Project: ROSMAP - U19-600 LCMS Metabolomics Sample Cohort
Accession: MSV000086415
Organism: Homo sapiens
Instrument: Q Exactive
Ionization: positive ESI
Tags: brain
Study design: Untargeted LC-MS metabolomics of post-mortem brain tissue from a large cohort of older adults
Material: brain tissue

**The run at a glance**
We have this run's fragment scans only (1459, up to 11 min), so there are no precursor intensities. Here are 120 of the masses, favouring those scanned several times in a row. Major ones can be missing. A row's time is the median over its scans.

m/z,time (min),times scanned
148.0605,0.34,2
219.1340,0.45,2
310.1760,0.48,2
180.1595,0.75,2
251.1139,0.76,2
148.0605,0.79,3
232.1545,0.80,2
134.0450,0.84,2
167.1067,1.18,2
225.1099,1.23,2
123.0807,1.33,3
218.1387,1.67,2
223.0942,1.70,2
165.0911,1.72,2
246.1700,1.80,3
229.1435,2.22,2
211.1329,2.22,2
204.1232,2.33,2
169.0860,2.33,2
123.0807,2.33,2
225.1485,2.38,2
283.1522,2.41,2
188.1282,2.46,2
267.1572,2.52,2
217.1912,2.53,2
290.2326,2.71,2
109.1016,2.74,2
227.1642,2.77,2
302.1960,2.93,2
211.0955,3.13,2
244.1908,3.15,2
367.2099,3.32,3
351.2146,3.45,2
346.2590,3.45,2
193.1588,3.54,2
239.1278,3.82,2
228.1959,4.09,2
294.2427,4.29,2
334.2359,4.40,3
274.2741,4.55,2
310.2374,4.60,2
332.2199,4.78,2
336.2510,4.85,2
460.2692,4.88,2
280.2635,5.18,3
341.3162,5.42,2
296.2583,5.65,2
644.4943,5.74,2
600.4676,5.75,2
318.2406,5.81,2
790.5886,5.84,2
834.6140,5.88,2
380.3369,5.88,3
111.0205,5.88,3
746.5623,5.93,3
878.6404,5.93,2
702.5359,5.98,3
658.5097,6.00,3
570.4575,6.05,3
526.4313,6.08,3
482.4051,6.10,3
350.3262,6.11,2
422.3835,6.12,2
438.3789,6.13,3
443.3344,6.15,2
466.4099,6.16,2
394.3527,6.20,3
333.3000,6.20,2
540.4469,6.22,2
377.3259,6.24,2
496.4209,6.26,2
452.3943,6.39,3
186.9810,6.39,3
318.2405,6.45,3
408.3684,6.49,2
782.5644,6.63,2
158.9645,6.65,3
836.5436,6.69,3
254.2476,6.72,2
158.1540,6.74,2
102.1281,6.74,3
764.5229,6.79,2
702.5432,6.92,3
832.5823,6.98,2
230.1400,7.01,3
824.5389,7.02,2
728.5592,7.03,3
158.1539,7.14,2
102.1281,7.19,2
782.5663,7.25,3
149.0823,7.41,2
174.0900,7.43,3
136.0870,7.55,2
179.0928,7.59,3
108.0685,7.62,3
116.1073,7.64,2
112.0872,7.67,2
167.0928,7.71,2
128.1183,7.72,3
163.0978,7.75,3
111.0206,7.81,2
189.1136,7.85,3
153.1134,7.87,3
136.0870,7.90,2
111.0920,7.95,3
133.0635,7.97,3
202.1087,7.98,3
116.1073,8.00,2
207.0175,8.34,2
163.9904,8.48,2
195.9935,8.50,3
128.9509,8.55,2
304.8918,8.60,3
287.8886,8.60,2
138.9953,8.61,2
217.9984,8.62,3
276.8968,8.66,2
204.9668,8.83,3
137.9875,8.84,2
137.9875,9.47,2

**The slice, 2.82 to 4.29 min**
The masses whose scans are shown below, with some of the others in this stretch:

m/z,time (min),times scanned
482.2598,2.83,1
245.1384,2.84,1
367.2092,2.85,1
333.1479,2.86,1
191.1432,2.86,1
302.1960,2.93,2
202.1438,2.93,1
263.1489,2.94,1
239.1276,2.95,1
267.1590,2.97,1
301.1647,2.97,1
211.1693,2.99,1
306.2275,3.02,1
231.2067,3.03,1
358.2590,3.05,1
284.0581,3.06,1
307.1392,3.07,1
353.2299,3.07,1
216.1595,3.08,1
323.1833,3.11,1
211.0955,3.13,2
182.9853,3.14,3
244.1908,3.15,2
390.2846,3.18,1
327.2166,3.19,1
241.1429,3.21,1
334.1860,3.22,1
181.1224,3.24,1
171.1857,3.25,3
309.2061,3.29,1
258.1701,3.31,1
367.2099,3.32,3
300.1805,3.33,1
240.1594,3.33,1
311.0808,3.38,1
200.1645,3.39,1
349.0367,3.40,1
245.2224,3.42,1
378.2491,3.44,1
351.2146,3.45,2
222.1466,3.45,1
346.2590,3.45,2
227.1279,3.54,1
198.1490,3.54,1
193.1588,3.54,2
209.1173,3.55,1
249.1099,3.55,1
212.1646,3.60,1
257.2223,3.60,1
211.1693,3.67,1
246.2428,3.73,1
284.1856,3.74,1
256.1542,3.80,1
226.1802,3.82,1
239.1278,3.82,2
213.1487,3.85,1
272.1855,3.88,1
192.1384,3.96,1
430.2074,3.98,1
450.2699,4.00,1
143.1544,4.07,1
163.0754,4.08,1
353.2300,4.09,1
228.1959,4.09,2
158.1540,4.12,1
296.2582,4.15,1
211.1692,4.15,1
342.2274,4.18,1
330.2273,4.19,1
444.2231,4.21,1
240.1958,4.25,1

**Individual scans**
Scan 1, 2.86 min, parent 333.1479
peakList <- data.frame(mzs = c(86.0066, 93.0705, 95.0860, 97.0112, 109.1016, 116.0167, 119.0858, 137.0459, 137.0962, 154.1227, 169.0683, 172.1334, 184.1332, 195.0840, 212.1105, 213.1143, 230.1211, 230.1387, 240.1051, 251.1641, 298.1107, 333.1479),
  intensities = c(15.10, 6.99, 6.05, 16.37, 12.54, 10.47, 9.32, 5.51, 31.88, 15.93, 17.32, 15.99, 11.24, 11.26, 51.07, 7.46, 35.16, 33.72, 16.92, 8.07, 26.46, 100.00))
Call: Losses from the precursor: H2O + NH3 to 298.1107. Likely formula C14H24N2O5S ([M+H]+, ion C14H25N2O5S+). (p = 0.90).
Structure candidates for C14H24N2O5S [M+H]+, most likely first:
  O=C(O)CCCCCCCC1NC(C(=O)NCC(=O)O)CS1 (in silico), p=0.17
  none of these, p=0.83

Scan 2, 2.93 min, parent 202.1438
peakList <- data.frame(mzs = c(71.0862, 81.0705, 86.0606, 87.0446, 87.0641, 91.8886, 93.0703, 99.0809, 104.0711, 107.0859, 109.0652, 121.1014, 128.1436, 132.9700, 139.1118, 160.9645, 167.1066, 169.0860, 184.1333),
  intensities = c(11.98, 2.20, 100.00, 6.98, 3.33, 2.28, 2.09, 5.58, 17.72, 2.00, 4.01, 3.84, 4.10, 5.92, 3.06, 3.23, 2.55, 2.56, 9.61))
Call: Fragment formulas: 184.1333 C10H18NO2+, 104.0711 C4H10NO2+, 99.0809 C6H11O+, 87.0446 C4H7O2+, 86.0606 C4H8NO+, 71.0862 C5H11+. Tentatively GABA-C6:0, CCCCCC(=O)NCCCC(=O)O or a related isomer (C10H19NO3, [M+H]+). This structure is predicted, not taken from a compound database. (p = 0.62)

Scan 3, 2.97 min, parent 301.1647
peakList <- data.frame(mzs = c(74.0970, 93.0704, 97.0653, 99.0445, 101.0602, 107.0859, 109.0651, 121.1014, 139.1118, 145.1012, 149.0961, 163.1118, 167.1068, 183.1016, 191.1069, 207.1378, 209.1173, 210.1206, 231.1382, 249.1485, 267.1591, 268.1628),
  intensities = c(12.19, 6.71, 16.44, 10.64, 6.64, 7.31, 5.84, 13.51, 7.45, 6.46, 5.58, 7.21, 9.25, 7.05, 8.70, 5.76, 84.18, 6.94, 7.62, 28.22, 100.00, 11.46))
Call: Losses from the precursor: C6H12O6 to 121.1014. The ion is C15H25O6+.

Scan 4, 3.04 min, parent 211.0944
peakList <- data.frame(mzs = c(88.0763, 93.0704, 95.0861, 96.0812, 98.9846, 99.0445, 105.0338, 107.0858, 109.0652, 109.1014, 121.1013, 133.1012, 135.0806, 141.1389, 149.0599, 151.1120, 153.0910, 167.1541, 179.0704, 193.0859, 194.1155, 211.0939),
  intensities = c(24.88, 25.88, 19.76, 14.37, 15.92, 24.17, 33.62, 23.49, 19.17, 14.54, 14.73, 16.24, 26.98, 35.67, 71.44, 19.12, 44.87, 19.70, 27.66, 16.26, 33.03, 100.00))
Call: Best ion formula, uncertain: C9H16NaO4+. A better scan would help confirm this. (p = 0.87).
Structure candidates for C9H16O4 [M+Na]+, most likely first:
  Azelaic acid, O=C(O)CCCCCCCC(=O)O, p=0.07
  1,5-dimethyl-8-oxabicyclo[3.2.1]octane-3,6,7-triol, CC12CC(O)CC(C)(O1)C(O)C2O, p=0.04
  none of these, p=0.89

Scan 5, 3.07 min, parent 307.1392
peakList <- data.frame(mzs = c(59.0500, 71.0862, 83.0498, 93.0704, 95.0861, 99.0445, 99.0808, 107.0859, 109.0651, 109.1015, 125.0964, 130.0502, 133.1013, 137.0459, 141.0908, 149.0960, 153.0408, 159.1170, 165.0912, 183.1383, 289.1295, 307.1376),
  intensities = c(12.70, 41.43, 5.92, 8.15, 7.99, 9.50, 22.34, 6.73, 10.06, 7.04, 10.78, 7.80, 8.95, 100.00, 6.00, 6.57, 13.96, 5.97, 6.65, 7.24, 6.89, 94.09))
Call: Best ion formula, uncertain: C13H23O8+. This spectrum alone may not be enough to confirm it.

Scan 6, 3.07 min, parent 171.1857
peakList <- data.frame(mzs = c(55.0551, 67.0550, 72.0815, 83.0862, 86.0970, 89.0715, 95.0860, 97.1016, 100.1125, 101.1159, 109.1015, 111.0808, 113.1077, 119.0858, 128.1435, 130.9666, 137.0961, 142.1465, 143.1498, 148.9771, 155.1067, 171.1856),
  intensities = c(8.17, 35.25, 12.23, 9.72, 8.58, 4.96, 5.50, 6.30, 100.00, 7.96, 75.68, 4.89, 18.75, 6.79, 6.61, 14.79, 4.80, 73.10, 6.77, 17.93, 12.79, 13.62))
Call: Likely formula C10H22N2 ([M+H]+, ion C10H23N2+). (p = 0.85)

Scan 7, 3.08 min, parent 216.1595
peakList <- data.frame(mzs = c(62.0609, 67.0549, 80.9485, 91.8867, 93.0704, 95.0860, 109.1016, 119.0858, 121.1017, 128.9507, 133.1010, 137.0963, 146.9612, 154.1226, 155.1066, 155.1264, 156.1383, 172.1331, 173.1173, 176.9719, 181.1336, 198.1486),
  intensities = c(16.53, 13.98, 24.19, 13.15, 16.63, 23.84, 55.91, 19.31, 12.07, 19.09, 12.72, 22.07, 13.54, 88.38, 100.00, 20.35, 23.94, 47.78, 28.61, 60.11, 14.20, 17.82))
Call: Losses from the precursor: H2O to 198.1486, C2H4O2 to 156.1383. Assigned product ions: 172.1331 C9H18NO2+, 155.1066 C9H15O2+, 154.1226 C9H16NO+, 109.1016 C8H13+. Best ion formula, uncertain: C11H22NO3+. (p = 0.78)

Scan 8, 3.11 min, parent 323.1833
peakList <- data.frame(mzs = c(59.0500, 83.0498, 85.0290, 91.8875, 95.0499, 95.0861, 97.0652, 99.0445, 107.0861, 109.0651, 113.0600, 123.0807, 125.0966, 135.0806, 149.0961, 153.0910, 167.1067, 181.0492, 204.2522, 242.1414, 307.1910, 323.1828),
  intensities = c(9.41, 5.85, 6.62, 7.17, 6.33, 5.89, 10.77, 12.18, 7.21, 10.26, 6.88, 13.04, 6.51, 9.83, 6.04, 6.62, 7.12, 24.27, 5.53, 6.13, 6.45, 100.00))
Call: Best ion formula, uncertain: C16H28NaO5+. Another ion of the same compound would help confirm this. (p = 0.68)

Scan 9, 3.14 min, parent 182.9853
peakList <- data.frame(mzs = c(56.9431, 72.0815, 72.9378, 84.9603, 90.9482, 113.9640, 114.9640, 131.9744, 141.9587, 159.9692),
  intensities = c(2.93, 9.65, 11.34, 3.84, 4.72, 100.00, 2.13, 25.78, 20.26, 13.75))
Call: Likely inorganic or metal-containing ion. (p = 0.80)

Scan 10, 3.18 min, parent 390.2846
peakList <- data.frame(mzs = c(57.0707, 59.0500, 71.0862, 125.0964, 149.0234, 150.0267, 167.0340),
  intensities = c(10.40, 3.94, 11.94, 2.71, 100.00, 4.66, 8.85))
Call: Best ion formula, uncertain: C20H40NO6+. A better scan would help confirm this. (p = 0.88)

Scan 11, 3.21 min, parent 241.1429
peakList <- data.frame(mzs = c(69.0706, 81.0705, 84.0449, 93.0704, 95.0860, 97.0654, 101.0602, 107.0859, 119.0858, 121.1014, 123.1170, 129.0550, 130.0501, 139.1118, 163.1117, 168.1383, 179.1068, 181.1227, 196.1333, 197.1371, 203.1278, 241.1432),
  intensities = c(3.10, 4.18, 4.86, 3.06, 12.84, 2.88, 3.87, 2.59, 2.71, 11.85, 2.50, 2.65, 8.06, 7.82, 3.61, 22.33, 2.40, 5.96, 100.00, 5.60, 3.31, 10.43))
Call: Losses from the precursor: C6H10O4 to 95.0860. Best ion formula, uncertain: C13H21O4+. Some main peaks are unassigned, so the spectrum may be mixed.

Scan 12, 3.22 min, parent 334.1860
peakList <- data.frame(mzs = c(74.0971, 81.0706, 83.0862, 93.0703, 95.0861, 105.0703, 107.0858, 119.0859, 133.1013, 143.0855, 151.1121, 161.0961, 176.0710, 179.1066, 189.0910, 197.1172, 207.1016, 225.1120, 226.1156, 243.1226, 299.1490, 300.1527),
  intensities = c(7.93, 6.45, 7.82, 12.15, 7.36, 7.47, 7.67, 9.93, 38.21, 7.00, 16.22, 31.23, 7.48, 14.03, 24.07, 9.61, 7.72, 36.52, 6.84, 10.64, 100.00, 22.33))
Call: Losses from the precursor: H2O + NH3 to 299.1490, C3H9NO2 to 243.1226. Fragment formulas: 299.1490 C15H23O6+, 225.1120 C12H17O4+, 133.1013 C10H13+. Tentatively the lipid MG 12:3;O3 (C15H24O7, [M+NH4]+). (p = 0.77)

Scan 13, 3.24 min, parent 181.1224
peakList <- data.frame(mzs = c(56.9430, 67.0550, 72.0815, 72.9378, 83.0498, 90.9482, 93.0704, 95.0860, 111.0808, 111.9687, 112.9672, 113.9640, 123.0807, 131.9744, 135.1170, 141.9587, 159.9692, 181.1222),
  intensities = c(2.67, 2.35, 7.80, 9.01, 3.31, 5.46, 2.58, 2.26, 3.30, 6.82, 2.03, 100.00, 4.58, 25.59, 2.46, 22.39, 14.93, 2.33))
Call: Best ion formula, uncertain: C11H17O2+. Another ion of the same compound would help confirm this. Some main peaks are unassigned, so the spectrum may be mixed.

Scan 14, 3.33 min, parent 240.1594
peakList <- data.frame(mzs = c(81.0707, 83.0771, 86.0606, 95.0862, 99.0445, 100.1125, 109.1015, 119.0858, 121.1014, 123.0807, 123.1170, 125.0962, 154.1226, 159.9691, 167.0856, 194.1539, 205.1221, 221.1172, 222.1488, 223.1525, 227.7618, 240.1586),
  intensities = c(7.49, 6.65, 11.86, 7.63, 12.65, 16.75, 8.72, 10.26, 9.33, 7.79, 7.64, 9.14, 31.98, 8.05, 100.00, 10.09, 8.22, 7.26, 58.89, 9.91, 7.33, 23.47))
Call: Losses from the precursor: H2O to 222.1488, CH2O2 to 194.1539. The ion is C13H22NO3+. (p = 0.98)

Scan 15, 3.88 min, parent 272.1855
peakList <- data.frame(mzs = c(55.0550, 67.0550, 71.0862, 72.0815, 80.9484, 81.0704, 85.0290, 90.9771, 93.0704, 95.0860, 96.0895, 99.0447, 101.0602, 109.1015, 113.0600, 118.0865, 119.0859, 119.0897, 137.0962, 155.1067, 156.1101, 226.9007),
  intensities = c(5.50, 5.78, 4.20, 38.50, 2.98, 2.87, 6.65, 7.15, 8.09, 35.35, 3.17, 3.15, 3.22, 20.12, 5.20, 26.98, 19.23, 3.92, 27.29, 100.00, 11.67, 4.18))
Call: Assigned ions: 155.1067 C9H15O2+, 137.0962 C9H13O+, 118.0865 C5H12NO2+, 109.1015 C8H13+, 95.0860 C7H11+, 72.0815 C4H10N+. Likely formula C14H25NO4 ([M+H]+, ion C14H26NO4+). (p = 0.95) Class: Carboxylic acids and derivatives.

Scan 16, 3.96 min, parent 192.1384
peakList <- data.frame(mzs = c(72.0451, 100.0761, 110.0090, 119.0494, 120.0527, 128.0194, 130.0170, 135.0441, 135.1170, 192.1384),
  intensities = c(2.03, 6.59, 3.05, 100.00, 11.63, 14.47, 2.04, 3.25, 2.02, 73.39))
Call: The ion is C12H18NO+. (p = 1.00)

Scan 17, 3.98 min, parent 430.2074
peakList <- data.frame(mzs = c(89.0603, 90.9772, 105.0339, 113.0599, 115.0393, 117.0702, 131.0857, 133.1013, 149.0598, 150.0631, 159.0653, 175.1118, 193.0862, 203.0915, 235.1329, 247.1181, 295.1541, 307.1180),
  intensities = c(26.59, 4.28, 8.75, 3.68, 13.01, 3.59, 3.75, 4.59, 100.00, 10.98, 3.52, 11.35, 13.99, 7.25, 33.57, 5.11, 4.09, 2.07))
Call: Likely formula C20H28O9 ([M+NH4]+, ion C20H32NO9+). (p = 0.98).
Structure candidates for C20H28O9 [M+NH4]+, most likely first:
  O=C(CCCC(=O)OCCOCCOC(=O)c1ccccc1)OCCOCCO (in silico), p=0.12
  none of these, p=0.88

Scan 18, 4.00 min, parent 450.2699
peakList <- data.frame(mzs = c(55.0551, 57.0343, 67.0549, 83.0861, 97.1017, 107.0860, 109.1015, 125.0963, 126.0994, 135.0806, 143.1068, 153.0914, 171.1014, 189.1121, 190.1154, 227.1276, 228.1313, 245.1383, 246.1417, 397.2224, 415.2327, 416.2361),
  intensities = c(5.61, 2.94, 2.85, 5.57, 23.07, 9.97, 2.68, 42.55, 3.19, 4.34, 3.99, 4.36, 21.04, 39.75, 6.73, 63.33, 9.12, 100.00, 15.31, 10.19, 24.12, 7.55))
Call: Best ion formula, uncertain: C21H40NO9+.

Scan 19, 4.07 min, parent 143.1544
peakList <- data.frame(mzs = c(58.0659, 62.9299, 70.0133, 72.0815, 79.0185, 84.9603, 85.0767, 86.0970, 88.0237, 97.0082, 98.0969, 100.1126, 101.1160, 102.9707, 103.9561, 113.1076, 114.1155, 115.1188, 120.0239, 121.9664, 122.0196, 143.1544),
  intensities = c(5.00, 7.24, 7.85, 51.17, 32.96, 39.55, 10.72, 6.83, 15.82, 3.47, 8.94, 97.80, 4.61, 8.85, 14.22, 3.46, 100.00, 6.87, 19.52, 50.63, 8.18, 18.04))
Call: The ion is C8H19N2+. (p = 0.90)

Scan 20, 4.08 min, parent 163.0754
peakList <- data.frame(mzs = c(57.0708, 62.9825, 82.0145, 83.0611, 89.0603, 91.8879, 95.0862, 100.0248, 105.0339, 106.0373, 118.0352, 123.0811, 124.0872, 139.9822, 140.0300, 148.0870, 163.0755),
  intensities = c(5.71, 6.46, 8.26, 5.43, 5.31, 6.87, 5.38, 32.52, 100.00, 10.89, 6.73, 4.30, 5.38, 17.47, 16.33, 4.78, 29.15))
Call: The ion is C10H11O2+. (p = 0.98)

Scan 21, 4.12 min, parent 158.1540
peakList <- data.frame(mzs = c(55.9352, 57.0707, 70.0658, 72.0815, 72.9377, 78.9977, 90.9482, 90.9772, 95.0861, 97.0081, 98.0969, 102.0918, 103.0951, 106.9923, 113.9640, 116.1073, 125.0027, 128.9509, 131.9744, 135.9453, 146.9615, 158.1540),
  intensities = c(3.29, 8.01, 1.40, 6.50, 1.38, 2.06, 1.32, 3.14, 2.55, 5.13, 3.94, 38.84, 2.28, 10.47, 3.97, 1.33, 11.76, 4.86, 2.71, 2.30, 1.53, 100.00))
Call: Assigned ions: 102.0918 C5H12NO+, 98.0969 C6H12N+, 95.0861 C7H11+, 72.0815 C4H10N+, 57.0707 C4H9+. The ion is C9H20NO+. (p = 1.00)

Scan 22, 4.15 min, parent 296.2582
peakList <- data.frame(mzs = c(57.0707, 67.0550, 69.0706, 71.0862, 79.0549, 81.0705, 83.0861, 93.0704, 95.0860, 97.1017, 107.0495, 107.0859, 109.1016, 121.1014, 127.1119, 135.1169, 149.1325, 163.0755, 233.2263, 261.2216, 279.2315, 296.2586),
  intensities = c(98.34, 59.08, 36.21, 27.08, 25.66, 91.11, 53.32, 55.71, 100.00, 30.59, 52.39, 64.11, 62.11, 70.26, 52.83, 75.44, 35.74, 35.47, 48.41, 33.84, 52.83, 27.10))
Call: The ion is C18H34NO2+. (p = 1.00)

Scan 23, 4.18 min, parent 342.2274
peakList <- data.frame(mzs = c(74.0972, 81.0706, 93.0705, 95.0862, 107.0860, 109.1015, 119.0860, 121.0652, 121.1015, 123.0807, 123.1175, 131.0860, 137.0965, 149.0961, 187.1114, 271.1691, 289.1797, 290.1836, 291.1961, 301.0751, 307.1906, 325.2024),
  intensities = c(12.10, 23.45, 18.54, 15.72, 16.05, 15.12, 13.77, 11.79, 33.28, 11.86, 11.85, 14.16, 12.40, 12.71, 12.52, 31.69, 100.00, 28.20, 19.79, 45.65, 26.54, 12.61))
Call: Likely formula C18H28O5 ([M+NH4]+, ion C18H32NO5+). (p = 0.95)

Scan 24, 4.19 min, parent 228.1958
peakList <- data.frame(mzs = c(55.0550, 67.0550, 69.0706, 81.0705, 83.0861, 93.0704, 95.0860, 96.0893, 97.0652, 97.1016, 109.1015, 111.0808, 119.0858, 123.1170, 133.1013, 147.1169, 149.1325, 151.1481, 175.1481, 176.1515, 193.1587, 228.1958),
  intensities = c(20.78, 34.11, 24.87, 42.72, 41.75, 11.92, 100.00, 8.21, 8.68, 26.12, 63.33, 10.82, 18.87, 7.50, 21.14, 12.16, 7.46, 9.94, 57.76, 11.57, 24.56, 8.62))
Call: The ion is C13H26NO2+. (p = 1.00)

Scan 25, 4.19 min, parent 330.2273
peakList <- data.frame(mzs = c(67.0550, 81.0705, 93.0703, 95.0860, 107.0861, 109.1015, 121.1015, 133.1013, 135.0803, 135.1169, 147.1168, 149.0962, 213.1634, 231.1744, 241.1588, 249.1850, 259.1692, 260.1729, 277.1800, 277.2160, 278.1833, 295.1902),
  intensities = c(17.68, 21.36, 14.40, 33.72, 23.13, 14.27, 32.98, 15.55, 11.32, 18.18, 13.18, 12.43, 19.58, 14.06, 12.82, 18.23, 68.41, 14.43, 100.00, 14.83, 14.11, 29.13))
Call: The ion is C17H32NO5+. (p = 0.92)

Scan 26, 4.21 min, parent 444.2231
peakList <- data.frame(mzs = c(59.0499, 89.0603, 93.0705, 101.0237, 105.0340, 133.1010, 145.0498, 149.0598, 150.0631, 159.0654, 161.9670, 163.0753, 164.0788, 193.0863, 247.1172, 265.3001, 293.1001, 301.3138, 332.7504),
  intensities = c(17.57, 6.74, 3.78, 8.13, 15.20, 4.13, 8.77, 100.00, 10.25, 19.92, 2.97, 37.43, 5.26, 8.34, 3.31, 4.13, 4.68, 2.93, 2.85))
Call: Likely formula C21H30O9 ([M+NH4]+, ion C21H34NO9+). (p = 0.97)

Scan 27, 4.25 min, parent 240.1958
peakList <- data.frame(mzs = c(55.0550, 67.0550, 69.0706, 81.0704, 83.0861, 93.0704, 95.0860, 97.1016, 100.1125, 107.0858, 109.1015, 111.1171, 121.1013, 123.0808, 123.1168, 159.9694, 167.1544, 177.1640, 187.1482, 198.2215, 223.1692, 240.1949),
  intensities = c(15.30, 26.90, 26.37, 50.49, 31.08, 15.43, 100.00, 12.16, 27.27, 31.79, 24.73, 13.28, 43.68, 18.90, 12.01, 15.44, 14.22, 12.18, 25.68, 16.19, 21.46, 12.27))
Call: Assigned ions: 95.0860 C7H11+, 81.0704 C6H9+. The ion is C14H26NO2+. (p = 0.99)

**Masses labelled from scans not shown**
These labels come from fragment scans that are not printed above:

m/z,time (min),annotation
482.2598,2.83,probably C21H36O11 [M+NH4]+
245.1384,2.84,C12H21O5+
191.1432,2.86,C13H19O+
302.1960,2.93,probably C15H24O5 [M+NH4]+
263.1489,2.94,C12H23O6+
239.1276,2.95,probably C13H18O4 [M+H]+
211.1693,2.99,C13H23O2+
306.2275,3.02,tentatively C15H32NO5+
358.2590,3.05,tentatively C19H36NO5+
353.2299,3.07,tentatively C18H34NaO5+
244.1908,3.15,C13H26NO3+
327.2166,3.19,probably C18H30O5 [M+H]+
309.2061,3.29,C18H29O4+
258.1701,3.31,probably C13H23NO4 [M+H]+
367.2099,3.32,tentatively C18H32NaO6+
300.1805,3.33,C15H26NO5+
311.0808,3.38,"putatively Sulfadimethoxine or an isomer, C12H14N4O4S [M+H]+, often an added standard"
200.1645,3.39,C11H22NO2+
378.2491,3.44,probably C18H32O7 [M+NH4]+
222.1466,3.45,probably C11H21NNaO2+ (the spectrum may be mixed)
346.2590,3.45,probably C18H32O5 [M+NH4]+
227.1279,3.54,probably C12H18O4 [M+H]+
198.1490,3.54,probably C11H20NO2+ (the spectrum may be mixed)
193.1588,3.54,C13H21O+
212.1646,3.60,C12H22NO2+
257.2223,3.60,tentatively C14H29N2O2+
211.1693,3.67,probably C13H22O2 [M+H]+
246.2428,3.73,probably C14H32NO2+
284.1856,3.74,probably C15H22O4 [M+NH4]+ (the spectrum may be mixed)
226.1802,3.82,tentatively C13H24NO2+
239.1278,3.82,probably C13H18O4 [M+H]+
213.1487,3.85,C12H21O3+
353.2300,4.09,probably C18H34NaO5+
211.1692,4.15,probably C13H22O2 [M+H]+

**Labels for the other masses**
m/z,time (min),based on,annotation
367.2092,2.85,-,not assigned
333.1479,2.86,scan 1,probably C14H24N2O5S [M+H]+
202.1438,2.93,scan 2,"tentatively GABA-C6:0 or an isomer, C10H19NO3 [M+H]+"
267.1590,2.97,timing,probably [M+H-H2O]+ of the molecule that gives 302.1960 (C15H24O5)
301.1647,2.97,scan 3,probably C15H25O6+
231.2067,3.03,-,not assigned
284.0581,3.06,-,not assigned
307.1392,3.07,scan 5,tentatively C13H23O8+
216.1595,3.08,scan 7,tentatively C11H22NO3+
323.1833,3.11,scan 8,tentatively C16H28NaO5+
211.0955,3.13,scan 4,tentatively C9H16NaO4+
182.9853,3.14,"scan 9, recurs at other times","probably an inorganic or metal-containing ion (perhaps background, or a peak's tail)"
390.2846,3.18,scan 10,tentatively C20H40NO6+
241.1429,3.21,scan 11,tentatively C13H21O4+ (the spectrum may be mixed)
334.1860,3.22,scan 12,"tentatively MG 12:3;O3, C15H24O7 [M+NH4]+"
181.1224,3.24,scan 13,tentatively C11H17O2+ (the spectrum may be mixed)
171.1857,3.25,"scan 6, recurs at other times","probably C10H22N2 [M+H]+ (perhaps background, or a peak's tail)"
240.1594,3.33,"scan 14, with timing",probably [M+H-H2O]+ of the molecule that gives 258.1701 (C13H23NO4)
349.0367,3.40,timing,"probably [M+K]+ of the molecule that gives 311.0808 (putatively Sulfadimethoxine or an isomer), often an added standard"
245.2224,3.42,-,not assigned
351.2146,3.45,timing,probably [M+Na]+ of the molecule that gives 346.2590 (C18H32O5)
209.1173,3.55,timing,probably [M+H-H2O]+ of the molecule that gives 227.1279 (C12H18O4)
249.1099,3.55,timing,probably [M+Na]+ of the molecule that gives 227.1279 (C12H18O4)
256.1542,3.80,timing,probably [M+NH4]+ of the molecule that gives 239.1278 (C13H18O4)
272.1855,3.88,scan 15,probably C14H25NO4 [M+H]+
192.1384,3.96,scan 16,C12H18NO+
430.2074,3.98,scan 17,probably C20H28O9 [M+NH4]+
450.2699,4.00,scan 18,tentatively C21H40NO9+
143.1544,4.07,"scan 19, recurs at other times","C8H19N2+ (perhaps background, or a peak's tail)"
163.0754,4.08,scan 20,C10H11O2+
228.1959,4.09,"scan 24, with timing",probably [M+NH4]+ of the molecule that gives 211.1692 (C13H22O2)
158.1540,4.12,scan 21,C9H20NO+
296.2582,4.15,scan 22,C18H34NO2+
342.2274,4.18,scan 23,probably C18H28O5 [M+NH4]+
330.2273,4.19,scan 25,C17H32NO5+
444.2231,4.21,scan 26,probably C21H30O9 [M+NH4]+
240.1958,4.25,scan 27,C14H26NO2+

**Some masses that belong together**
- At 2.93 min, 2 masses probably come from one molecule, C15H24O5: 302.1960 [M+NH4]+ and 267.1590 [M+H-H2O]+.
- At 3.31 min, 2 masses probably come from one molecule, C13H23NO4: 258.1701 [M+H]+ and 240.1594 [M+H-H2O]+.
- At 3.38 min, 2 masses probably come from one molecule, putatively Sulfadimethoxine or an isomer (C12H14N4O4S), often an added standard: 311.0808 [M+H]+ and 349.0367 [M+K]+.
- At 3.45 min, 2 masses probably come from one molecule, C18H32O5: 346.2590 [M+NH4]+ and 351.2146 [M+Na]+.
- At 3.54 min, 3 masses probably come from one molecule, C12H18O4: 227.1279 [M+H]+, 249.1099 [M+Na]+ and 209.1173 [M+H-H2O]+.
- At 3.82 min, 2 masses probably come from one molecule, C13H18O4: 239.1278 [M+H]+ and 256.1542 [M+NH4]+.
- At 4.15 min, 2 masses probably come from one molecule, C13H22O2: 211.1692 [M+H]+ and 228.1959 [M+NH4]+.